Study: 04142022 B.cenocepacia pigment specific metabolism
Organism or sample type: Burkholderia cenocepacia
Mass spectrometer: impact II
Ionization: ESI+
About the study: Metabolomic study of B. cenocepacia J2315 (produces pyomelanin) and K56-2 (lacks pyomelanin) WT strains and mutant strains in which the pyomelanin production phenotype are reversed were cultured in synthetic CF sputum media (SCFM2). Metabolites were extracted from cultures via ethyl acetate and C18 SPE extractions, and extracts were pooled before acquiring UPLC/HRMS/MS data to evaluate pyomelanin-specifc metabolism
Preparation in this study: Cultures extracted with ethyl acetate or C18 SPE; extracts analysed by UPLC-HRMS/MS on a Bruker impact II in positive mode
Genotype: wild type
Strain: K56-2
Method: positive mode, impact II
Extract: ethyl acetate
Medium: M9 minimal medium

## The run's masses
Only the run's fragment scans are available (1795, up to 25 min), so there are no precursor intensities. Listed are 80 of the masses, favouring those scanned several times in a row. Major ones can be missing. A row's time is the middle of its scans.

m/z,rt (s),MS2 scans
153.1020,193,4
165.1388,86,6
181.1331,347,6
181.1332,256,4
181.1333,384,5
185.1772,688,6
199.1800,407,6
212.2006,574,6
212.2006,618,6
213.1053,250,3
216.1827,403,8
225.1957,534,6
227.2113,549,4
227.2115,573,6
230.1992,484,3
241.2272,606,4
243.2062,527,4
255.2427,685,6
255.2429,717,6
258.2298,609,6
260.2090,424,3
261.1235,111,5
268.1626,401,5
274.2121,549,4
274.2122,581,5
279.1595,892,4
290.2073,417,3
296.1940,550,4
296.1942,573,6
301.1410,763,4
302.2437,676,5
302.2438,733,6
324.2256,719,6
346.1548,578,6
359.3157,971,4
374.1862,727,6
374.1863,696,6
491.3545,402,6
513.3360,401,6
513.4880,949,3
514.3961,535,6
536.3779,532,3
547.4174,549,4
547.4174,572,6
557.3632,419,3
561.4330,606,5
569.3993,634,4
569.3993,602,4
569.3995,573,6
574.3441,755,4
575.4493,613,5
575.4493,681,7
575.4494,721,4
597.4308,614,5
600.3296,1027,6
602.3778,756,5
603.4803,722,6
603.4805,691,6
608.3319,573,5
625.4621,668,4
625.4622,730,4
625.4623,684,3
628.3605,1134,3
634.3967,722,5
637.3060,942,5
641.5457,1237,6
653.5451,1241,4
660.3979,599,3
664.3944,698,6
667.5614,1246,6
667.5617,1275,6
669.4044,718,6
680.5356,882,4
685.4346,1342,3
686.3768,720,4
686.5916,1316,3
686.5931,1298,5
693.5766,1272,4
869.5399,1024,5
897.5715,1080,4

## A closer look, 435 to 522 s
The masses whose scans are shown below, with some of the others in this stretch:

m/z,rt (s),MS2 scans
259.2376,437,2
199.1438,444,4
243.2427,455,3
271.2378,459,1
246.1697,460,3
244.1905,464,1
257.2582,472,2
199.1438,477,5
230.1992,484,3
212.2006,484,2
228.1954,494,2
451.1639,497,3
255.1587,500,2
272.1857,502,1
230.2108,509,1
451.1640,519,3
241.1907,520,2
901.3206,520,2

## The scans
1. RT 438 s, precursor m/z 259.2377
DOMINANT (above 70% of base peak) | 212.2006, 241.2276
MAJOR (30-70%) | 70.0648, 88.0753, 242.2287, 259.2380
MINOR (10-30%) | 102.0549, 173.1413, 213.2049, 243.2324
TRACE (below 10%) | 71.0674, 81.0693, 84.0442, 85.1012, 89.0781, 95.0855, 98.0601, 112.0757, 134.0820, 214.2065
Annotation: C14H31N2O2+; most likely C14H30N2O2 as [M+H]+. No structure assigned. Estimated probability 0.86.
Peaks:
70.0648 C4H8N+
81.0693 C6H9+
84.0442 C4H6NO+
85.1012 C6H13+
88.0753 C4H10NO+
95.0855 C7H11+
98.0601 C5H8NO+
102.0549 C4H8NO2+
112.0757 C6H10NO+
212.2006 C13H26NO+ loss of CH5NO
241.2276 C14H29N2O+ loss of H2O
259.2380 precursor

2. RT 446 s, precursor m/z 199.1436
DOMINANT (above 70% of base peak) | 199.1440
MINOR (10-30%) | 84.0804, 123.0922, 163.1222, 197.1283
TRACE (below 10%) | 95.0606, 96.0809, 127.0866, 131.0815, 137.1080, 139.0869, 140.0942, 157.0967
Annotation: C10H19N2O2+; most likely C10H18N2O2 as [M+H]+. No structure assigned. Estimated probability 0.85.
Peaks:
84.0804 C5H10N+
95.0606 C5H7N2+
96.0809 C6H10N+
123.0922 C7H11N2+ loss of C3H8O2
127.0866 C6H11N2O+ loss of C4H8O
131.0815 C5H11N2O2+ loss of C5H8
137.1080 C8H13N2+ loss of C2H6O2
139.0869 C7H11N2O+ loss of C3H8O
157.0967 C7H13N2O2+ loss of C3H6
163.1222 C10H15N2+ loss of 2 H2O
199.1440 precursor
Structure candidates for C10H18N2O2 [M+H]+, most likely first:
Cc1c(C(C)C)n(O)c(C(C)C)[n+]1[O-] (7%)
CC1CC(=NO)C(C(C)C)CC1=NO (4%)
none of these (89%)

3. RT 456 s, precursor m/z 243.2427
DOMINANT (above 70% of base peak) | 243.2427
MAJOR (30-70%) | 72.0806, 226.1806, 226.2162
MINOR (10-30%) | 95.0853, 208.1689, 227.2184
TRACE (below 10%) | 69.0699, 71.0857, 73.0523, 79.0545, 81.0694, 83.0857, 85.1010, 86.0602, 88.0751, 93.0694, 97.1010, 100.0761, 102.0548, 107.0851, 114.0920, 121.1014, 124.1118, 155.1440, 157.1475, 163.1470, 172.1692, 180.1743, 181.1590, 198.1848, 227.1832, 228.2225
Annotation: C14H31N2O+; most likely C14H30N2O as [M+H]+. No structure assigned. Estimated probability 0.91.
Peaks:
69.0699 C5H9+
71.0857 C5H11+
72.0806 C4H10N+
79.0545 C6H7+
81.0694 C6H9+
83.0857 C6H11+
85.1010 C6H13+
86.0602 C4H8NO+
88.0751 C4H10NO+
93.0694 C7H9+
95.0853 C7H11+
97.1010 C7H13+
100.0761 C5H10NO+
107.0851 C8H11+
114.0920 C6H12NO+
121.1014 C9H13+
155.1440 C10H19O+ loss of C4H12N2
172.1692 C10H22NO+ loss of C4H9N
180.1743 C12H22N+
198.1848 C12H24NO+ loss of C2H7N
226.2162 C14H28NO+ loss of NH3
243.2427 precursor
Structure candidates for C14H30N2O [M+H]+, most likely first:
N-(4-aminobutyl)decanamide, CCCCCCCCCC(=O)NCCCCN (in silico) (12%)
none of these (88%)

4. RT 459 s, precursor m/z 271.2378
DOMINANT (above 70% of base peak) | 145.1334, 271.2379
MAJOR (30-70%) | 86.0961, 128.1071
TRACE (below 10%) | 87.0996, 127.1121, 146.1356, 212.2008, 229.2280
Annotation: C15H31N2O2+; most likely C15H30N2O2 as [M+H]+. No structure assigned. Estimated probability 0.99.
Peaks:
86.0961 C5H12N+
127.1121 C8H15O+
128.1071 C7H14NO+
145.1334 C7H17N2O+
212.2008 C13H26NO+ loss of C2H5NO
229.2280 C13H29N2O+ loss of C2H2O
271.2379 precursor
Structure candidates for C15H30N2O2 [M+H]+, most likely first:
CCCCCCCC(=O)NCCCCCNC(C)=O (in silico) (22%)
none of these (78%)

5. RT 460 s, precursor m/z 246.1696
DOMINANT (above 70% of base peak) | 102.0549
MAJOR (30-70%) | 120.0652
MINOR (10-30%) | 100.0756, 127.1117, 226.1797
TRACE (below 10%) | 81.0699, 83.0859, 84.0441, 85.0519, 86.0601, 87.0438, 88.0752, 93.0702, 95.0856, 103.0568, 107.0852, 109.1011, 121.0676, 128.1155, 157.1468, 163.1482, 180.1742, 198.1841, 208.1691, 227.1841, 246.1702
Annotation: Ion formula C12H24NO4+; adduct and structure open. Estimated probability 1.00.
Peaks:
84.0441 C4H6NO+
87.0438 C4H7O2+
100.0756 C5H10NO+
102.0549 C4H8NO2+
109.1011 C8H13+
120.0652 C4H10NO3+
127.1117 C8H15O+
246.1702 precursor

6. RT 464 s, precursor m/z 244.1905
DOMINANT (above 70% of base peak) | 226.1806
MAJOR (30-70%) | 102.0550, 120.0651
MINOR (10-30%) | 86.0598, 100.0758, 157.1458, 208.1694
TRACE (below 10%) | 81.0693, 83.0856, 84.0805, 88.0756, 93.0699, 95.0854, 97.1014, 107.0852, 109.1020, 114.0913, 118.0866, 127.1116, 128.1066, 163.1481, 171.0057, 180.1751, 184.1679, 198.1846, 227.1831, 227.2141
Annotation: C13H26NO3+; most likely C13H25NO3 as [M+H]+. No structure assigned. Estimated probability 0.82.
Peaks:
81.0693 C6H9+
83.0856 C6H11+
84.0805 C5H10N+
86.0598 C4H8NO+
88.0756 C4H10NO+
93.0699 C7H9+
95.0854 C7H11+
97.1014 C7H13+
100.0758 C5H10NO+
102.0550 C4H8NO2+
107.0852 C8H11+
109.1020 C8H13+
114.0913 C6H12NO+
118.0866 C5H12NO2+
120.0651 C4H10NO3+
127.1116 C8H15O+
128.1066 C7H14NO+
163.1481 C12H19+
180.1751 C12H22N+ loss of CH2O2 + H2O
198.1846 C12H24NO+ loss of CH2O2
208.1694 C13H22NO+ loss of 2 H2O
226.1806 C13H24NO2+ loss of H2O
Structure candidates for C13H25NO3 [M+H]+, most likely first:
CCCCCC(O)C=CCNCCCC(=O)O (6%)
2-(octanoylamino)pentanoic acid, CCCCCCCC(=O)NC(CCC)C(=O)O (5%)
Val-C8:0, CCCCCCCC(=O)NC(C(=O)O)C(C)C (4%)
CC(C)=CCCC(C)CNC(C(=O)O)C(C)O (4%)
none of these (81%)

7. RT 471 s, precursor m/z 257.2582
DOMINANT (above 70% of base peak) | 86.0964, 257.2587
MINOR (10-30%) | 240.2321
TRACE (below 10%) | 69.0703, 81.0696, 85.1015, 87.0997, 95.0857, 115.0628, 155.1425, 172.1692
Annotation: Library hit: CCCCCCCCCC(=O)NCCCCCN; C15H32N2O; [M+H]+.
Peaks:
69.0703 C5H9+
81.0696 C6H9+
85.1015 C6H13+ (*CCCCCC)
86.0964 C5H12N+ (*CCCCCN)
95.0857 C7H11+
155.1425 C10H19O+ (*C(=O)CCCCCCCCC)
172.1692 C10H22NO+ (*NC(=O)CCCCCCCCC)
240.2321 C15H30NO+ loss of NH3
257.2587 precursor

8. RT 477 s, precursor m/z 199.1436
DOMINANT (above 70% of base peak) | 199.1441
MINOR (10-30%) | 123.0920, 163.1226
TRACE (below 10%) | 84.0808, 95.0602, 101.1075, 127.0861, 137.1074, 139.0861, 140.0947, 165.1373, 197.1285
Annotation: C10H19N2O2+; most likely C10H18N2O2 as [M+H]+. No structure assigned. Estimated probability 0.84.
Peaks:
84.0808 C5H10N+
95.0602 C5H7N2+
101.1075 C5H13N2+ loss of C5H6O2
123.0920 C7H11N2+ loss of C3H8O2
127.0861 C6H11N2O+ loss of C4H8O
137.1074 C8H13N2+ loss of C2H6O2
139.0861 C7H11N2O+ loss of C3H8O
163.1226 C10H15N2+ loss of 2 H2O
199.1441 precursor
Structure candidates for C10H18N2O2 [M+H]+, most likely first:
Cc1c(C(C)C)n(O)c(C(C)C)[n+]1[O-] (7%)
CC1CC(=NO)C(C(C)C)CC1=NO (4%)
none of these (89%)

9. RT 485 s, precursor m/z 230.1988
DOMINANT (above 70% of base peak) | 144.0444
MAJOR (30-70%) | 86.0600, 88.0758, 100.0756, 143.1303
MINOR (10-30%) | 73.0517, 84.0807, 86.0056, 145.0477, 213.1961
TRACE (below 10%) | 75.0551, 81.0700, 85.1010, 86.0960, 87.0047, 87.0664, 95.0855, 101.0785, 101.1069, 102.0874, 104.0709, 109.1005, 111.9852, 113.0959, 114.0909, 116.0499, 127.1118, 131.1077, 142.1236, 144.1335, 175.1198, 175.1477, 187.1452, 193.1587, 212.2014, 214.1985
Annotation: Small ions: 101.1069 C5H13N2+.

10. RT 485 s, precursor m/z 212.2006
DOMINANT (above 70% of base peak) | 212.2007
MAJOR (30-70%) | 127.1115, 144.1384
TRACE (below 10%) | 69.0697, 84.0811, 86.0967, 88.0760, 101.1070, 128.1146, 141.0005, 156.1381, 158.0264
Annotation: C13H26NO+; most likely C13H25NO as [M+H]+. No structure assigned. Estimated probability 0.91.
Peaks:
69.0697 C5H9+
84.0811 C5H10N+
86.0967 C5H12N+
88.0760 C4H10NO+
127.1115 C8H15O+ loss of C5H11N
144.1384 C8H18NO+ loss of C5H8
156.1381 C9H18NO+ loss of C4H8
212.2007 precursor
Structure candidates for C13H25NO [M+H]+, most likely first:
C=CCCCNC(=O)CCCCCCC (in silico) (12%)
1-(2-methylpyrrolidin-1-yl)octan-1-one, CCCCCCCC(=O)N1CCCC1C (4%)
none of these (84%)

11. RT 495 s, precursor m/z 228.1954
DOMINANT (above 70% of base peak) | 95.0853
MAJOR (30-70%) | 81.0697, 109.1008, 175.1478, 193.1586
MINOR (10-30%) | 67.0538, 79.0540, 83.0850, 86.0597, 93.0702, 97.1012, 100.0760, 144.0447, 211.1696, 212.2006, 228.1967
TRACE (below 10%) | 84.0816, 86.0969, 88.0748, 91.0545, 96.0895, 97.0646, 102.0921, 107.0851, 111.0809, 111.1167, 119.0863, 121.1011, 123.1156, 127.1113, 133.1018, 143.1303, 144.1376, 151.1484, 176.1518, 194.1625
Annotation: Ion formula C13H26NO2+; adduct and structure open. Estimated probability 1.00. Likely class: Fatty Acyls.
Peaks:
67.0538 C5H7+
79.0540 C6H7+
81.0697 C6H9+
83.0850 C6H11+
84.0816 C5H10N+
86.0597 C4H8NO+
86.0969 C5H12N+
88.0748 C4H10NO+
91.0545 C7H7+
93.0702 C7H9+
95.0853 C7H11+
97.0646 C6H9O+
97.1012 C7H13+
100.0760 C5H10NO+
102.0921 C5H12NO+
107.0851 C8H11+
109.1008 C8H13+
111.0809 C7H11O+
111.1167 C8H15+
119.0863 C9H11+
121.1011 C9H13+
123.1156 C9H15+
127.1113 C8H15O+
133.1018 C10H13+
144.1376 C8H18NO+ loss of C5H8O
151.1484 C11H19+ loss of C2H7NO2
175.1478 C13H19+ loss of 2 H2O + NH3
193.1586 C13H21O+ loss of H2O + NH3
211.1696 C13H23O2+ loss of NH3
228.1967 precursor

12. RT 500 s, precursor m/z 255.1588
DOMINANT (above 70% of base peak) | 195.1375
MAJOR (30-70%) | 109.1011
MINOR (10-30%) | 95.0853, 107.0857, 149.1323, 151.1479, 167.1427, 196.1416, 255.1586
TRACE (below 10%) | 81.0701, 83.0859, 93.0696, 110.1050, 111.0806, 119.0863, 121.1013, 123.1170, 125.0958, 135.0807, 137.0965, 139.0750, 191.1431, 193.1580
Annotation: C14H23O4+; most likely C14H22O4 as [M+H]+. No structure assigned. Estimated probability 0.89.
Peaks:
81.0701 C6H9+
83.0859 C6H11+
93.0696 C7H9+
95.0853 C7H11+
107.0857 C8H11+
109.1011 C8H13+
111.0806 C7H11O+
119.0863 C9H11+
121.1013 C9H13+
123.1170 C9H15+
125.0958 C8H13O+
135.0807 C9H11O+
137.0965 C9H13O+
139.0750 C8H11O2+
149.1323 C11H17+
151.1479 C11H19+
167.1427 C11H19O+ loss of C3H4O3
193.1580 C13H21O+ loss of CH2O3
195.1375 C12H19O2+ loss of C2H4O2
255.1586 precursor

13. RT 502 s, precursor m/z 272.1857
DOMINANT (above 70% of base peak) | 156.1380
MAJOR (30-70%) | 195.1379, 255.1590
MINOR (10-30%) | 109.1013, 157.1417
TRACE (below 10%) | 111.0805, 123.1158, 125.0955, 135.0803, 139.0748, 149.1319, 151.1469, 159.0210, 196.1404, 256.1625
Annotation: Comes out with scan 12, and the two masses fit one molecule, C14H22O4, as [M+H]+ there and [M+NH4]+ here. That would make the ion C14H26NO4+.
Peaks:
109.1013 C8H13+
111.0805 C7H11O+
123.1158 C9H15+
125.0955 C8H13O+
135.0803 C9H11O+
139.0748 C8H11O2+
149.1319 C11H17+
151.1469 C11H19+
156.1380 C9H18NO+
195.1379 C12H19O2+ loss of C2H7NO2
255.1590 C14H23O4+ loss of NH3

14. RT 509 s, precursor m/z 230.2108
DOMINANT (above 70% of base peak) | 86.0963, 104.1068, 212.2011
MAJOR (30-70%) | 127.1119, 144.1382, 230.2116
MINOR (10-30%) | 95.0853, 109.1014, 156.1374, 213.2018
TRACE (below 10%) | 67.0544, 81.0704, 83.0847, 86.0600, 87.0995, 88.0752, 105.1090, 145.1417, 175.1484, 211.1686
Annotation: C13H28NO2+; most likely C13H27NO2 as [M+H]+. No structure assigned. Estimated probability 0.98.
Peaks:
67.0544 C5H7+
81.0704 C6H9+
83.0847 C6H11+
86.0600 C4H8NO+
86.0963 C5H12N+
88.0752 C4H10NO+
95.0853 C7H11+
104.1068 C5H14NO+
109.1014 C8H13+
127.1119 C8H15O+
144.1382 C8H18NO+ loss of C5H10O
156.1374 C9H18NO+ loss of C4H10O
212.2011 C13H26NO+ loss of H2O
230.2116 precursor
Structure candidates for C13H27NO2 [M+H]+, most likely first:
N-(4-hydroxypentyl)octanamide, CCCCCCCC(=O)NCCCC(C)O (8%)
N-(2-hydroxy-3-methylbutyl)octanamide, CCCCCCCC(=O)NCC(O)C(C)C (4%)
none of these (88%)

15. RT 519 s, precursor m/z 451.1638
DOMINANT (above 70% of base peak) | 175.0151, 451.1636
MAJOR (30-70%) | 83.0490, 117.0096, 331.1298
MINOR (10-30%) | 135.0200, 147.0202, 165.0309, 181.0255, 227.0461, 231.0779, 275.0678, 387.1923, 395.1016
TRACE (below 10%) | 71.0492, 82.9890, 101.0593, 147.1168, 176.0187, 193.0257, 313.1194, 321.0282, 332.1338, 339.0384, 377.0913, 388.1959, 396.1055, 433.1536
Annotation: Ion formula probably C19H33O8P2+. Estimated probability 0.61.
Peaks:
82.9890 H4O3P+
83.0490 C5H7O+
101.0593 C5H9O2+
135.0200 C4H8O3P+
147.0202 C5H8O3P+
147.1168 C11H15+
165.0309 C5H10O4P+
175.0151 C6H8O4P+
181.0255 C5H10O5P+
227.0461 C10H12O4P+
231.0779 C10H16O4P+
313.1194 C15H22O5P+
321.0282 C11H15O7P2+
377.0913 C15H23O7P2+ loss of C4H10O
395.1016 C15H25O8P2+ loss of C4H8
433.1536 C19H31O7P2+ loss of H2O
451.1636 precursor

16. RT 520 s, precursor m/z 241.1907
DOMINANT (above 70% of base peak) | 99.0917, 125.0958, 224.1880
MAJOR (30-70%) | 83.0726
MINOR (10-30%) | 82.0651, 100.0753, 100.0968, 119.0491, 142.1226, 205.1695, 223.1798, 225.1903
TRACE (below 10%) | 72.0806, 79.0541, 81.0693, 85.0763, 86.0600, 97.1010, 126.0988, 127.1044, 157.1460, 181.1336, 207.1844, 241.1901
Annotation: Ion formula C13H25N2O2+; adduct and structure open. Estimated probability 0.97.
Peaks:
72.0806 C4H10N+
81.0693 C6H9+
82.0651 C5H8N+
86.0600 C4H8NO+
97.1010 C7H13+
99.0917 C5H11N2+
100.0753 C5H10NO+
119.0491 C8H7O+
125.0958 C8H13O+
142.1226 C8H16NO+ loss of C5H9NO
181.1336 C10H17N2O+ loss of C3H8O
205.1695 C13H21N2+ loss of 2 H2O
223.1798 C13H23N2O+ loss of H2O
241.1901 precursor

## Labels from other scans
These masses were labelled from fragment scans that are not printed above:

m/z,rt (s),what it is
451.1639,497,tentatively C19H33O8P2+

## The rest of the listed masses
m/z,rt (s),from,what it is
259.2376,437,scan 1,probably C14H30N2O2 [M+H]+
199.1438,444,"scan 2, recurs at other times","probably C10H18N2O2 [M+H]+ (perhaps background, or a peak's tail)"
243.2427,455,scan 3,probably C14H30N2O [M+H]+
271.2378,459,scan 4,probably C15H30N2O2 [M+H]+
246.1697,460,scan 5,C12H24NO4+
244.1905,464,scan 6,probably C13H25NO3 [M+H]+
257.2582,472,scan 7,"putatively CCCCCCCCCC(=O)NCCCCCN, C15H32N2O [M+H]+"
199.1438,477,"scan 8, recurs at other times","probably C10H18N2O2 [M+H]+ (perhaps background, or a peak's tail)"
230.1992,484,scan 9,unassigned
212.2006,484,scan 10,probably C13H25NO [M+H]+
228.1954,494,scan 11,C13H26NO2+
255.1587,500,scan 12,probably C14H22O4 [M+H]+
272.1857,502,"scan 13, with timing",probably [M+NH4]+ of the molecule that gives 255.1587 (C14H22O4)
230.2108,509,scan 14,probably C13H27NO2 [M+H]+
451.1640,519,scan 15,tentatively C19H33O8P2+
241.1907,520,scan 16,C13H25N2O2+
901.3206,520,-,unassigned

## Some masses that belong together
- At 500 s, 2 masses probably come from one molecule, C14H22O4: 255.1587 [M+H]+ and 272.1857 [M+NH4]+.